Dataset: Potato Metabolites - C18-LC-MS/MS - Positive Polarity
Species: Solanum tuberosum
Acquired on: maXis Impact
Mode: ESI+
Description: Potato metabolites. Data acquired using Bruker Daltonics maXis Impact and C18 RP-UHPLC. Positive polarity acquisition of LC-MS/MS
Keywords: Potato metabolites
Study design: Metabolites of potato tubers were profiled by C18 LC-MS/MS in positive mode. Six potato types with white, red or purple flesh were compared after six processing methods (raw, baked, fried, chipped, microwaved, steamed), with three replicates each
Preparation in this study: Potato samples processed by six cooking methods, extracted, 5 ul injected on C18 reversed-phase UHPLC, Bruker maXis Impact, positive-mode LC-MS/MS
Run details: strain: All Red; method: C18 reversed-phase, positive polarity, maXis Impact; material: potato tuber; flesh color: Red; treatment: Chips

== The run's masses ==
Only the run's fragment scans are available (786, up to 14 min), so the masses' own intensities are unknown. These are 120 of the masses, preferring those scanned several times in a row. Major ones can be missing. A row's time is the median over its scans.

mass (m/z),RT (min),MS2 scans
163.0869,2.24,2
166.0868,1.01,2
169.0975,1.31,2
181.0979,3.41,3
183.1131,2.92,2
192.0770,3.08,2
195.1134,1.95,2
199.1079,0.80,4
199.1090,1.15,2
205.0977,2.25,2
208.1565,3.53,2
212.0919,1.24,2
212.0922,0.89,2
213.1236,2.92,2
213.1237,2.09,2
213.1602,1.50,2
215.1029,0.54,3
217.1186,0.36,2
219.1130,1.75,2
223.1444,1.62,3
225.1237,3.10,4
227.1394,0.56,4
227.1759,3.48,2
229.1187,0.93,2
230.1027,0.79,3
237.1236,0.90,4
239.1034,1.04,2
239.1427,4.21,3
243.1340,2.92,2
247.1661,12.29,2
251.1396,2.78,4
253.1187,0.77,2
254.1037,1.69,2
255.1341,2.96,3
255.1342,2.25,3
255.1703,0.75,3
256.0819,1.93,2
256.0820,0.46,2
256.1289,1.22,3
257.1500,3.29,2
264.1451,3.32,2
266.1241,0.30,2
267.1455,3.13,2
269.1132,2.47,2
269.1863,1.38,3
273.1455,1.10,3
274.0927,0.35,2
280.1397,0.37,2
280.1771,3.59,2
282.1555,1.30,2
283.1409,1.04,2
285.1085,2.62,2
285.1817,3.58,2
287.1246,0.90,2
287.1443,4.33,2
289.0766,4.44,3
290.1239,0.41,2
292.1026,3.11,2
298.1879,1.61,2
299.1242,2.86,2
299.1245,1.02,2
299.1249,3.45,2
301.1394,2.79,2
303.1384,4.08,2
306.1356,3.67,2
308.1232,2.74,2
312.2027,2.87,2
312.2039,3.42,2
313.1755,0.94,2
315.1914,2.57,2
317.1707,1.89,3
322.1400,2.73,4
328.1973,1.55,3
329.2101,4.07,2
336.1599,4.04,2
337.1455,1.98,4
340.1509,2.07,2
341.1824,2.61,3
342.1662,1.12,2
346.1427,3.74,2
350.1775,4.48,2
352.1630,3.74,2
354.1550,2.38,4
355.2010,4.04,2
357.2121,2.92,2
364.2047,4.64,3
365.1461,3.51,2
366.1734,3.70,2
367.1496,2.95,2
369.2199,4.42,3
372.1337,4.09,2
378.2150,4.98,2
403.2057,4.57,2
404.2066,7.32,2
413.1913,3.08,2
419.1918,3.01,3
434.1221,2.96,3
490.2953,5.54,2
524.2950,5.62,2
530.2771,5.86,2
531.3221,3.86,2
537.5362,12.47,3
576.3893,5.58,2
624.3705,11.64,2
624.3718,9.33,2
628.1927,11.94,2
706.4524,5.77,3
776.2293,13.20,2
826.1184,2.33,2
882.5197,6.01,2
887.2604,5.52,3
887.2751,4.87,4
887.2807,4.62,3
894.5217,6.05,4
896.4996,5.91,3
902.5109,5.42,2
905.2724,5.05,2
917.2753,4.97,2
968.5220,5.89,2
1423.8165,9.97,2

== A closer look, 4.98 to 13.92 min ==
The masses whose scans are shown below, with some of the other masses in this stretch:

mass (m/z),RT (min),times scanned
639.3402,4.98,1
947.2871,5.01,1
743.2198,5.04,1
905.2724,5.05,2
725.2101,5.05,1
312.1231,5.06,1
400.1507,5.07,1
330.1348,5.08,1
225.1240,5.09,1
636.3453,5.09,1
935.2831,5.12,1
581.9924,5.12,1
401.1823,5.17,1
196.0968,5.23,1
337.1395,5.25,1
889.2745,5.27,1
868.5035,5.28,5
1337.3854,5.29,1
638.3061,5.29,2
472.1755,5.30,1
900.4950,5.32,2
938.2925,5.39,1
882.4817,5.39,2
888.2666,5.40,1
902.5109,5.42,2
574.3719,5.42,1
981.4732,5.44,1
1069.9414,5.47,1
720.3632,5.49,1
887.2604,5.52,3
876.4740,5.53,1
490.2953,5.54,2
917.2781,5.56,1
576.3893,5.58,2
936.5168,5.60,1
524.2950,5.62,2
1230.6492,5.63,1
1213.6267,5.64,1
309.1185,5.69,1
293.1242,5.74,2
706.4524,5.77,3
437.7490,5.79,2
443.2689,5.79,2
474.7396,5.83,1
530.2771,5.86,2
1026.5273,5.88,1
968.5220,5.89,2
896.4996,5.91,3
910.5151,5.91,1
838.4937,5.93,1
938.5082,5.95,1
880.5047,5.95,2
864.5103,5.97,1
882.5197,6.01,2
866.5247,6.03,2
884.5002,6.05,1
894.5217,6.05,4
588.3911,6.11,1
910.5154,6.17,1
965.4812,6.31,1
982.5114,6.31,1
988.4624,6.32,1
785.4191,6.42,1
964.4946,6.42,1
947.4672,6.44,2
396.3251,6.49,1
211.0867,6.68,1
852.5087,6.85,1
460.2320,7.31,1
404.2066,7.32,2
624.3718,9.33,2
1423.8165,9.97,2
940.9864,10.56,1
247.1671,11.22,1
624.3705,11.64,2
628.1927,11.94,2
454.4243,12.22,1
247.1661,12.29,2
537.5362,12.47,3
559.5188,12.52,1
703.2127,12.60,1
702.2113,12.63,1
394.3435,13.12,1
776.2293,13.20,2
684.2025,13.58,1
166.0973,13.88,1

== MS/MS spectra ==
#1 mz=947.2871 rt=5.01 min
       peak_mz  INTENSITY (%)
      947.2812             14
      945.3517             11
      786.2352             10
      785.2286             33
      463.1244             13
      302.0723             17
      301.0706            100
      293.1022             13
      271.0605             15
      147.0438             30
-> Likely formula C44H51O23 ([M]+, ion C44H51O23+).
Annotated peaks:
947.2812: precursor
786.2352: C38H42O18+•
785.2286: C38H41O18+
463.1244: C22H23O11+
301.0706: C16H13O6+
293.1022: C15H17O6+
271.0605: C15H11O5+
147.0438: C9H7O2+

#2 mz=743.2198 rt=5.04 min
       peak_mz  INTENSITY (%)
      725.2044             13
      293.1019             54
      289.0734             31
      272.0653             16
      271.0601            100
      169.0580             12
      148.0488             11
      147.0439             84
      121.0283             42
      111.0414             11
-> Likely formula C36H38O17 ([M+H]+, ion C36H39O17+).
Annotated peaks:
725.2044: C36H37O16+
293.1019: C15H17O6+
271.0601: C15H11O5+
147.0439: C9H7O2+
121.0283: C7H5O2+

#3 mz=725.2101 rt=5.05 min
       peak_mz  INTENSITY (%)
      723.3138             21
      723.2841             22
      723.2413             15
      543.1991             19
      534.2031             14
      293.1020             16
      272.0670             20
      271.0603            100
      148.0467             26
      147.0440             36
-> Appears at about the same time as scan 2, and the two masses fit one molecule, C36H38O17, as [M+H]+ there and [M+H-H2O]+ here. That would make the ion C36H37O16+.
Annotated peaks:
543.1991: C32H31O8+
534.2031: C34H30O6+•
293.1020: C15H17O6+
272.0670: C15H12O5+•
271.0603: C15H11O5+
147.0440: C9H7O2+

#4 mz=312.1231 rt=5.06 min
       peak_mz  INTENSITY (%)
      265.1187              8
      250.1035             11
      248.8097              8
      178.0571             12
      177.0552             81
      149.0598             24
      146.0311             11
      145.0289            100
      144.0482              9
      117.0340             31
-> The ion is C18H18NO4+.
Annotated peaks:
177.0552: C10H9O3+
149.0598: C9H9O2+
145.0289: C9H5O2+
117.0340: C8H5O+

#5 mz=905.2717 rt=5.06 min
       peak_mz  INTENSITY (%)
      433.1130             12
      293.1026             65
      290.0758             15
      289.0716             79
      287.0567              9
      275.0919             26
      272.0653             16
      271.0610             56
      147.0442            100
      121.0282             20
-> Likely formula C42H48O22 ([M+H]+, ion C42H49O22+).
Annotated peaks:
433.1130: C21H21O10+
293.1026: C15H17O6+
289.0716: C15H13O6+
287.0567: C15H11O6+
275.0919: C15H15O5+
271.0610: C15H11O5+
147.0442: C9H7O2+
121.0282: C7H5O2+
Chance of each structure for C42H48O22 [M+H]+:
CC1OC(OCC2OC(OC3=C(c4ccc(O)c(O)c4)OC4=CC(O)C=C(OC5OC(CO)C(O)C(O)C5O)C4=C3)C(O)C(O)C2O)C(O)C(O)C1OC(=O)C=Cc1ccc(O)cc1 (in silico) (0.13)
something else (0.87)

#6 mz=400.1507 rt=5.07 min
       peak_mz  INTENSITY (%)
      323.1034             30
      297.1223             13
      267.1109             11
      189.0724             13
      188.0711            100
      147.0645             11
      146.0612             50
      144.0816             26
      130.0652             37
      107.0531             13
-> Likely formula C20H21N3O6 ([M+H]+, ion C20H22N3O6+).
Annotated peaks:
323.1034: C18H15N2O4+
297.1223: C17H17N2O3+
267.1109: C16H15N2O2+
188.0711: C11H10NO2+
144.0816: C10H10N+
130.0652: C9H8N+

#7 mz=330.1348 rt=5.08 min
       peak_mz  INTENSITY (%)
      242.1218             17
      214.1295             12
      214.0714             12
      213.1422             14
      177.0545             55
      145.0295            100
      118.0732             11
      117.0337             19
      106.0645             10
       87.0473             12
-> Tentatively N-trans-Feruloyloctopamine, COc1cc(C=CC(=O)NCC(O)c2ccc(O)cc2)ccc1O or a related isomer (C18H19NO5, [M+H]+). Likely class: Cinnamic acids and derivatives.
Annotated peaks:
214.0714: C9H12NO5+
177.0545: C10H9O3+
145.0295: C9H5O2+
117.0337: C8H5O+
106.0645: C7H8N+
Chance of each structure for C18H19NO5 [M+H]+:
N-trans-Feruloyloctopamine, COc1cc(C=CC(=O)NCC(O)c2ccc(O)cc2)ccc1O (0.40)
COc1cc(C=CC(=O)NCc2ccc(O)c(OC)c2)ccc1O (0.04)
something else (0.56)

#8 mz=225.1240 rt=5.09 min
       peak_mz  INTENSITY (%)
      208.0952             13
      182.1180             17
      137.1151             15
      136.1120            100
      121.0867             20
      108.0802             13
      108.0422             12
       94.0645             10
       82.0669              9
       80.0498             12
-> Likely formula C11H16N2O3 ([M+H]+, ion C11H17N2O3+). Likely class: Carboxylic acids and derivatives.
Annotated peaks:
208.0952: C11H14NO3+
182.1180: C10H16NO2+
136.1120: C9H14N+
121.0867: C5H13O3+
108.0802: C7H10N+
94.0645: C6H8N+
80.0498: C5H6N+

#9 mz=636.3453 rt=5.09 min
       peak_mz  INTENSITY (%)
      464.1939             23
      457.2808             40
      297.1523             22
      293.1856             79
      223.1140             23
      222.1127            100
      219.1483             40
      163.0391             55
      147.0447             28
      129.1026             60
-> Unknown.

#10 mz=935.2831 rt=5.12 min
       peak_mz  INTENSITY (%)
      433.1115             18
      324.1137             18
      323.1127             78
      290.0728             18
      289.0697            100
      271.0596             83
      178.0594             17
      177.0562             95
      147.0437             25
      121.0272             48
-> Likely formula C43H50O23 ([M+H]+, ion C43H51O23+).
Annotated peaks:
433.1115: C21H21O10+
323.1127: C16H19O7+
289.0697: C15H13O6+
271.0596: C15H11O5+
147.0437: C9H7O2+
121.0272: C7H5O2+
Chance of each structure for C43H50O23 [M+H]+:
COc1cc(C=CC(=O)OC2C(C)OC(OCC3OC(OC4=C(c5ccc(O)c(O)c5)OC5=CC(O)C=C(OC6OC(CO)C(O)C(O)C6O)C5=C4)C(O)C(O)C3O)C(O)C2O)ccc1O (in silico) (0.16)
something else (0.84)

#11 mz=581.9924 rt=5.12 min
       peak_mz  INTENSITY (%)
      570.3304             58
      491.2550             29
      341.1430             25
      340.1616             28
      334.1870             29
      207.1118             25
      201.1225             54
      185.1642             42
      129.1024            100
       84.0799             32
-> Low-mass fragments fit 84.0799 C5H10N+. Often a marker: 84.0799 (lysine or pipecolate immonium); isomers are possible.

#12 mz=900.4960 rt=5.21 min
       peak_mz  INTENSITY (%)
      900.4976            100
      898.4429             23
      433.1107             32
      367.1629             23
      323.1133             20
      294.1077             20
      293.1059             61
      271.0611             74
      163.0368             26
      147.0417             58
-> No annotation.

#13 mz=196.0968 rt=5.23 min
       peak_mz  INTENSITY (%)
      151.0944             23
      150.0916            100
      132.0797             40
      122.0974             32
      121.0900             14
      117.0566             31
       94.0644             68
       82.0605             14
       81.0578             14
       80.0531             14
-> Likely formula C10H13NO3 ([M+H]+, ion C10H14NO3+).
Annotated peaks:
150.0916: C9H12NO+
132.0797: C9H10N+
122.0974: C8H12N+
117.0566: C8H7N+•
94.0644: C6H8N+

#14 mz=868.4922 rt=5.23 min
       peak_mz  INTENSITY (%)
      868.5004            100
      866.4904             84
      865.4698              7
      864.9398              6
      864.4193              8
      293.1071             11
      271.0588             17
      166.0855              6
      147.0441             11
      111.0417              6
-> No annotation.

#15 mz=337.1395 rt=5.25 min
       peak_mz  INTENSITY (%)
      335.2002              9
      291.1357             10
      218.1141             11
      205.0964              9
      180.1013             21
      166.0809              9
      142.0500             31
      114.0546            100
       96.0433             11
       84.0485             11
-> Ion formula probably C16H21N2O6+.
Annotated peaks:
291.1357: C15H19N2O4+
205.0964: C11H13N2O2+
180.1013: C10H14NO2+
142.0500: C6H8NO3+
114.0546: C5H8NO2+
96.0433: C5H6NO+
Chance of each structure for C16H20N2O6 [M+H]+:
O=C(Oc1ccccc1OC(=O)N1CCOCC1)N1CCOCC1 (0.07)
COc1ccc(OC)c(N(CN2C(=O)CCC2C(=O)O)C(C)=O)c1 (0.05)
O=C(Oc1cccc(OC(=O)N2CCOCC2)c1)N1CCOCC1 (0.04)
something else (0.84)

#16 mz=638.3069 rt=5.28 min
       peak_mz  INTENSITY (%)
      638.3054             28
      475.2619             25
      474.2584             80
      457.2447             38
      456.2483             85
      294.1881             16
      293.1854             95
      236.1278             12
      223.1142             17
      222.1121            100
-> [M+H]+ of C34H43N3O9; best candidate, uncertain: O=C(CCc1ccc(O)c(O)c1)NCCCCN(CCCNC(=O)CCc1ccc(O)c(O)c1)C(=O)CCc1ccc(O)c(O)c1.
Annotated peaks:
638.3054: precursor
474.2584: C25H36N3O6+
456.2483: C25H34N3O5+
293.1854: C16H25N2O3+
236.1278: C13H18NO3+
222.1121: C12H16NO3+
Chance of each structure for C34H43N3O9 [M+H]+:
O=C(CCc1ccc(O)c(O)c1)NCCCCN(CCCNC(=O)CCc1ccc(O)c(O)c1)C(=O)CCc1ccc(O)c(O)c1 (0.58)
something else (0.42)

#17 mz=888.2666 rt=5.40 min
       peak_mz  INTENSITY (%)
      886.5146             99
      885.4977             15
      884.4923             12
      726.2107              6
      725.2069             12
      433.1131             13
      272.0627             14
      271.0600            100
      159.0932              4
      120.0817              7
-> The ion is C42H47O21+. What was isolated is the M+1 isotope of that ion.

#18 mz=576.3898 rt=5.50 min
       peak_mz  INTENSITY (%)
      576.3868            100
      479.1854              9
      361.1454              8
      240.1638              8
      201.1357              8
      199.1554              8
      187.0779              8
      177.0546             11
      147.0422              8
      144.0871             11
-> Ion formula probably C33H54NO7+. This scan alone may not settle the call.

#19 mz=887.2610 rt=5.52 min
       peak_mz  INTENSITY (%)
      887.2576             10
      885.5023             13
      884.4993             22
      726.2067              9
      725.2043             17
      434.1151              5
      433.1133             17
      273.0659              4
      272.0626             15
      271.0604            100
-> Likely formula C42H47O21 ([M]+, ion C42H47O21+).
Annotated peaks:
887.2576: precursor
725.2043: C36H37O16+
433.1133: C21H21O10+
271.0604: C15H11O5+
Chance of each structure for C42H47O21 [M]+:
Pelargonidin 3-(4'''-p-coumarylrutinoside)-5-glucoside, CC1OC(OCC2OC(Oc3cc4c(OC5OC(CO)C(O)C(O)C5O)cc(O)cc4[o+]c3-c3ccc(O)cc3)C(O)C(O)C2O)C(O)C(O)C1OC(=O)C=Cc1ccc(O)cc1 (0.46)
something else (0.54)

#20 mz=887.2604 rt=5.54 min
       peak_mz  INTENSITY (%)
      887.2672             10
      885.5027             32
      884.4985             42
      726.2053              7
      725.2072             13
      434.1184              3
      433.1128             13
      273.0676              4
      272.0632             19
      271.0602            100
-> Likely formula C42H47O21 ([M]+, ion C42H47O21+).
Annotated peaks:
887.2672: precursor
725.2072: C36H37O16+
433.1128: C21H21O10+
271.0602: C15H11O5+
Chance of each structure for C42H47O21 [M]+:
Pelargonidin 3-(4'''-p-coumarylrutinoside)-5-glucoside, CC1OC(OCC2OC(Oc3cc4c(OC5OC(CO)C(O)C(O)C5O)cc(O)cc4[o+]c3-c3ccc(O)cc3)C(O)C(O)C2O)C(O)C(O)C1OC(=O)C=Cc1ccc(O)cc1 (0.46)
something else (0.54)

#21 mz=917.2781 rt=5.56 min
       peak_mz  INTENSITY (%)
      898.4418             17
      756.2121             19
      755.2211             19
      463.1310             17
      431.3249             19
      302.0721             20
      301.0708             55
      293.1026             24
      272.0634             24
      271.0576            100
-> Ion formula probably C43H49O22+. This scan alone may not settle the call.

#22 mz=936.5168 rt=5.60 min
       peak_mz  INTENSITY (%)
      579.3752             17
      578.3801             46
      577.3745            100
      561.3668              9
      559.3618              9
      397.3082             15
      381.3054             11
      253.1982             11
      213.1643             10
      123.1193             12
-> Likely formula C45H74O19 ([M+NH4]+, ion C45H78NO19+). Likely class: Steroids and steroid derivatives.
Annotated peaks:
579.3752: C29H55O11+
577.3745: C33H53O8+
559.3618: C33H51O7+
397.3082: C27H41O2+
213.1643: C16H21+
Chance of each structure for C45H74O19 [M+NH4]+:
CC(CCC1(O)OC2CC3C4CC=C5CC(OC6OC(CO)C(O)C(O)C6OC6OC(CO)C(O)C(O)C6O)CCC5(C)C4CCC3(C)C2C1C)COC1OC(CO)C(O)C(O)C1O (0.08)
Melongoside O, CC(CCC1(O)OC2CC3C4CC=C5CC(OC6OC(CO)C(O)C(OC7OC(CO)C(O)C(O)C7O)C6O)CCC5(C)C4CCC3(C)C2C1C)COC1OC(CO)C(O)C(O)C1O (0.07)
CC1=C(CCC(C)COC2OC(CO)C(O)C(O)C2O)OC2CC3C4CCC5CC(OC6OC(CO)C(O)C(O)C6OC6OC(CO)C(O)C(O)C6O)CCC5(C)C4CC(O)C3(C)C12 (0.06)
CC(CCC1(O)OC2CC3C4CC=C5CC(OC6OC(CO)C(OC7OC(CO)C(O)C(O)C7O)C(O)C6O)CCC5(C)C4CCC3(C)C2C1C)COC1OC(CO)C(O)C(O)C1O (0.06)
CC1=C(C(O)CC(C)COC2OC(CO)C(O)C(O)C2O)OC2CC3C4CCC5CC(OC6OC(CO)C(O)C(O)C6OC6OC(CO)C(O)C(O)C6O)CCC5(C)C4CCC3(C)C12 (0.05)
something else (0.68)

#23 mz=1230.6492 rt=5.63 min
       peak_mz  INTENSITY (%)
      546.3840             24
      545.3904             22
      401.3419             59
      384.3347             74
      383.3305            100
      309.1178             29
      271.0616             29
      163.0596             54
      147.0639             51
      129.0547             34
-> The ion is C57H100NO27+.
Annotated peaks:
401.3419: C27H45O2+
383.3305: C27H43O+
309.1178: C12H21O9+
271.0616: C15H11O5+
163.0596: C6H11O5+
147.0639: C6H11O4+
129.0547: C6H9O3+

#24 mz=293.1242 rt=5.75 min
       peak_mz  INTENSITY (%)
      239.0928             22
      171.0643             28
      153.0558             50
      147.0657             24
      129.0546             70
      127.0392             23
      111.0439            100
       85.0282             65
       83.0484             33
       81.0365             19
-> The ion is C12H21O8+.
Annotated peaks:
239.0928: C12H15O5+
171.0643: C8H11O4+
147.0657: C6H11O4+
129.0546: C6H9O3+
127.0392: C6H7O3+
111.0439: C6H7O2+
85.0282: C4H5O2+
83.0484: C5H7O+

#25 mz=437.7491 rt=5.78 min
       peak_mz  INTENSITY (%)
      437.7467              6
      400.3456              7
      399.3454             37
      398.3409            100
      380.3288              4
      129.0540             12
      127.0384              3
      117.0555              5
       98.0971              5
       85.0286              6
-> Low-mass fragments fit 98.0971 C6H12N+, 85.0286 C4H5O2+.

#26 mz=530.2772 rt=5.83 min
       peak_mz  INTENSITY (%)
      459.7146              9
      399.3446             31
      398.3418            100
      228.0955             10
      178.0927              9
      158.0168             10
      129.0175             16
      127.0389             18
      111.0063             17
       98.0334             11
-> Unassigned.

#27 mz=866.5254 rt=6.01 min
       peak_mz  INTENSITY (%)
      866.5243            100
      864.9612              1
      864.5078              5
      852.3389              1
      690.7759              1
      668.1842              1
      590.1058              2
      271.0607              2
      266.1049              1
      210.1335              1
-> No confident match or formula.

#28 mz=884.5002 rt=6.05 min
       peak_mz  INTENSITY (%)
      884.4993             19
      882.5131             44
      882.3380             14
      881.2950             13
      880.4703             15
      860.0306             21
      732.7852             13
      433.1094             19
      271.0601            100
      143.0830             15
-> Ion formula probably C45H74NO16+.

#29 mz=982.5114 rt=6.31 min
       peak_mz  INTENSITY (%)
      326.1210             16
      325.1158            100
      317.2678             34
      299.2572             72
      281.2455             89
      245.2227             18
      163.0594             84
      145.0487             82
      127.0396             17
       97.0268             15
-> Low-mass fragments fit 127.0396 C6H7O3+.

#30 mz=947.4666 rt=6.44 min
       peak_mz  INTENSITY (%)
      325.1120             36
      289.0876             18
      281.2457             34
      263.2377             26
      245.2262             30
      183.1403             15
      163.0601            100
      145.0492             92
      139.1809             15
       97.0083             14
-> Likely formula C42H74O23 ([M+H]+, ion C42H75O23+).
Annotated peaks:
325.1120: C12H21O10+
289.0876: C19H13O3+
281.2457: C18H33O2+
263.2377: C18H31O+
245.2262: C18H29+
163.0601: C6H11O5+
145.0492: C6H9O4+
Chance of each structure for C42H74O23 [M+H]+:
CC(CCCCCCC=CCCCCCCCC(=O)OC1OC(CO)C(O)C(O)C1OC1OC(CO)C(O)C(O)C1O)OC1OC(CO)C(O)C(O)C1OC1OC(CO)C(O)C(O)C1O (0.19)
something else (0.81)

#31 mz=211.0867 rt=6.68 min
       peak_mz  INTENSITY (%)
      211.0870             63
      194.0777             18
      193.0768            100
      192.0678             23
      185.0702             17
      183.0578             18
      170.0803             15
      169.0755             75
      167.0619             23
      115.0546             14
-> C13H10N2O, seen as [M+H]+; assigned to 1-acetyl beta carboline, CC(=O)c1nccc2c1[nH]c1ccccc12.
Annotated peaks:
211.0870: precursor
193.0768: C13H9N2+
192.0678: C13H8N2+•
185.0702: C11H9N2O+
169.0755: C11H9N2+
115.0546: C9H7+
Chance of each structure for C13H10N2O [M+H]+:
1-acetyl beta carboline, CC(=O)c1nccc2c1[nH]c1ccccc12 (0.90)
something else (0.10)

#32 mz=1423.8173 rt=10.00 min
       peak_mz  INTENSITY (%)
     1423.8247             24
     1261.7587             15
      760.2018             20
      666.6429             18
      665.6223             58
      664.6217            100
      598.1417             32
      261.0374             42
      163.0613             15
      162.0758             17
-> Mass differences fit C6H10O5 to 1261.7587.

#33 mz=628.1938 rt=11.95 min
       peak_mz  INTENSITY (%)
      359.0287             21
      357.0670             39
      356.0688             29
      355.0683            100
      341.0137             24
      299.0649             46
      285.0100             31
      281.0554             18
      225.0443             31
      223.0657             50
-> Reads as siloxane background ion.

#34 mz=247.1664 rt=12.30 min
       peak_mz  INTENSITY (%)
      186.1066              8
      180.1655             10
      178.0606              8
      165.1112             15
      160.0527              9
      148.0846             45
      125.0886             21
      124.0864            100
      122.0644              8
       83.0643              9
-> The ion is C12H19N6+. This scan alone may not settle the call.
Annotated peaks:
124.0864: C6H10N3+

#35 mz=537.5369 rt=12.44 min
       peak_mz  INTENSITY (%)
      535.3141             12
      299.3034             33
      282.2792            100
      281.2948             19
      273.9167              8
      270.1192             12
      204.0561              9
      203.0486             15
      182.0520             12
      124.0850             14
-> Likely formula C34H68N2O2 ([M+H]+, ion C34H69N2O2+).
Annotated peaks:
299.3034: C18H39N2O+
282.2792: C18H36NO+
281.2948: C18H37N2+
Chance of each structure for C34H68N2O2 [M+H]+:
N-[2-(hexadecanoylamino)ethyl]hexadecanamide, CCCCCCCCCCCCCCCC(=O)NCCNC(=O)CCCCCCCCCCCCCCC (0.38)
2-hexyl-N-[2-(2-hexyldecanoylamino)ethyl]decanamide, CCCCCCCCC(CCCCCC)C(=O)NCCNC(=O)C(CCCCCC)CCCCCCCC (0.04)
something else (0.58)

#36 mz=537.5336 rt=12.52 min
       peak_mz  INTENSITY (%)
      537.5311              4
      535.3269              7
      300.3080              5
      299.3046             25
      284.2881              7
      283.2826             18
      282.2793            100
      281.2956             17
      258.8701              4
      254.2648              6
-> Tentatively N-[2-(hexadecanoylamino)ethyl]hexadecanamide, CCCCCCCCCCCCCCCC(=O)NCCNC(=O)CCCCCCCCCCCCCCC or a related isomer (C34H68N2O2, [M+H]+). This scan alone may not settle the call.
Annotated peaks:
537.5311: precursor
299.3046: C18H39N2O+
282.2793: C18H36NO+
281.2956: C18H37N2+

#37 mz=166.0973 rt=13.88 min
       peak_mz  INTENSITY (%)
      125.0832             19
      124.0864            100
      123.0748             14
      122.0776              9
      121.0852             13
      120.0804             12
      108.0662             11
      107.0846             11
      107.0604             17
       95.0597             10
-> Likely formula C8H11N3O ([M+H]+, ion C8H12N3O+).
Annotated peaks:
124.0864: C6H10N3+
107.0604: C6H7N2+
95.0597: C5H7N2+

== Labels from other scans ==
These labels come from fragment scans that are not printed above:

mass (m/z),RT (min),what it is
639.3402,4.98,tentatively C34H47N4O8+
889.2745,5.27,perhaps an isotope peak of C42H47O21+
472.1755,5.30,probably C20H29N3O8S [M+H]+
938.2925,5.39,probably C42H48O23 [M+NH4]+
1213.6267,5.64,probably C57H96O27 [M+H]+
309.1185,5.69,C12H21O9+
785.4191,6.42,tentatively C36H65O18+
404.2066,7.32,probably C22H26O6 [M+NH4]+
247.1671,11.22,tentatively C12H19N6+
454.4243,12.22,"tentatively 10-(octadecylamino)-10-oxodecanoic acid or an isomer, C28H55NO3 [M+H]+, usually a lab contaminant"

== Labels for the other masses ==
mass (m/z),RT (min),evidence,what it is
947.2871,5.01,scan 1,probably C44H51O23 [M]+
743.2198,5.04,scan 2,probably C36H38O17 [M+H]+
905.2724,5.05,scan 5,probably C42H48O22 [M+H]+
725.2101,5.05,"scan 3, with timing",probably [M+H-H2O]+ of the molecule that gives 743.2198 (C36H38O17)
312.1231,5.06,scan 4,C18H18NO4+
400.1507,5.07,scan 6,probably C20H21N3O6 [M+H]+
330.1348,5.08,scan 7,"tentatively N-trans-Feruloyloctopamine or an isomer, C18H19NO5 [M+H]+"
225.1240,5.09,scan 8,probably C11H16N2O3 [M+H]+
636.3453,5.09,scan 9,unassigned
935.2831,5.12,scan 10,probably C43H50O23 [M+H]+
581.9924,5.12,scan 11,unassigned
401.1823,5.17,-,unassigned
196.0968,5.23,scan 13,probably C10H13NO3 [M+H]+
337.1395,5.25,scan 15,tentatively C16H21N2O6+
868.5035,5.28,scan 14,unassigned
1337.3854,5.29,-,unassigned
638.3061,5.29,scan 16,"tentatively O=C(CCc1ccc(O)c(O)c1)NCCCCN(CCCNC(=O)CCc1ccc(O)c(O)c1)C(=O)CCc1ccc(O)c(O)c1, C34H43N3O9 [M+H]+"
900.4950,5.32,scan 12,unassigned
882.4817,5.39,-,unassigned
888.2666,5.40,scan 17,perhaps an isotope peak of C42H47O21+
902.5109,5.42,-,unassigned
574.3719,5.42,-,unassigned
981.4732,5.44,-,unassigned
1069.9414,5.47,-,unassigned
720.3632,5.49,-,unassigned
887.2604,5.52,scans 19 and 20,probably C42H47O21 [M]+
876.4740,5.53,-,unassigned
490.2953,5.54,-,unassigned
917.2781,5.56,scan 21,tentatively C43H49O22+
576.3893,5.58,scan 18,tentatively C33H54NO7+
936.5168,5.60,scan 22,probably C45H74O19 [M+NH4]+
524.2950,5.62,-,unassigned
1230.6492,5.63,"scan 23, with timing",probably [M+NH4]+ of the molecule that gives 1213.6267 (C57H96O27)
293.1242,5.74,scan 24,C12H21O8+
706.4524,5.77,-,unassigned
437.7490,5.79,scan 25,unassigned
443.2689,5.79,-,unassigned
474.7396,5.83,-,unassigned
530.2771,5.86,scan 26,unassigned
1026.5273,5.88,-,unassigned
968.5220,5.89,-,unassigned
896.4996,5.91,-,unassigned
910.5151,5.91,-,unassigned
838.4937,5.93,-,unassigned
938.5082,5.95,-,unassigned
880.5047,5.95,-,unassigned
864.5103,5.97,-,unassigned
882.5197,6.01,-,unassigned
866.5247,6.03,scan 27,unassigned
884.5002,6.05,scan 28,tentatively C45H74NO16+
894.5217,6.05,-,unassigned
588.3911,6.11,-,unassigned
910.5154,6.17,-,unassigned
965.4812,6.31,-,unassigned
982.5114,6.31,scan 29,unassigned
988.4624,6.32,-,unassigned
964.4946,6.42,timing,probably [M+NH4]+ of the molecule that gives 947.4672 (C42H74O23)
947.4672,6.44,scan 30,probably C42H74O23 [M+H]+
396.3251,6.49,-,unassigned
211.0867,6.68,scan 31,"1-acetyl beta carboline, C13H10N2O [M+H]+"
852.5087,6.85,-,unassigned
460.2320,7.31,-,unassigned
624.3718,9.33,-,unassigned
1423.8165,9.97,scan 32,unassigned
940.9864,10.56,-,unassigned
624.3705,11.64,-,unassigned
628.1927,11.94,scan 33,probably a siloxane background ion
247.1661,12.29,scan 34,probably C12H19N6+
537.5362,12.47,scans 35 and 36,"tentatively N-[2-(hexadecanoylamino)ethyl]hexadecanamide or an isomer, C34H68N2O2 [M+H]+, usually a lab contaminant"
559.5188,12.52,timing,"probably [M+Na]+ of the molecule that gives 537.5362 (tentatively N-[2-(hexadecanoylamino)ethyl]hexadecanamide or an isomer), usually a lab contaminant"
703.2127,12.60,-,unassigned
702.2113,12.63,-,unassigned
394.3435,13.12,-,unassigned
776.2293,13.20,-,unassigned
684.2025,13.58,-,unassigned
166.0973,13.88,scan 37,probably C8H11N3O [M+H]+

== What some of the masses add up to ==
- At 5.04 min, 2 masses probably come from one molecule, C36H38O17: 743.2198 [M+H]+ and 725.2101 [M+H-H2O]+.
- At 5.64 min, 2 masses probably come from one molecule, C57H96O27: 1213.6267 [M+H]+ and 1230.6492 [M+NH4]+.
- At 6.44 min, 2 masses probably come from one molecule, C42H74O23: 947.4672 [M+H]+ and 964.4946 [M+NH4]+.
- At 12.47 min, 2 masses probably come from one molecule, tentatively N-[2-(hexadecanoylamino)ethyl]hexadecanamide or an isomer (C34H68N2O2), usually a lab contaminant: 537.5362 [M+H]+ and 559.5188 [M+Na]+.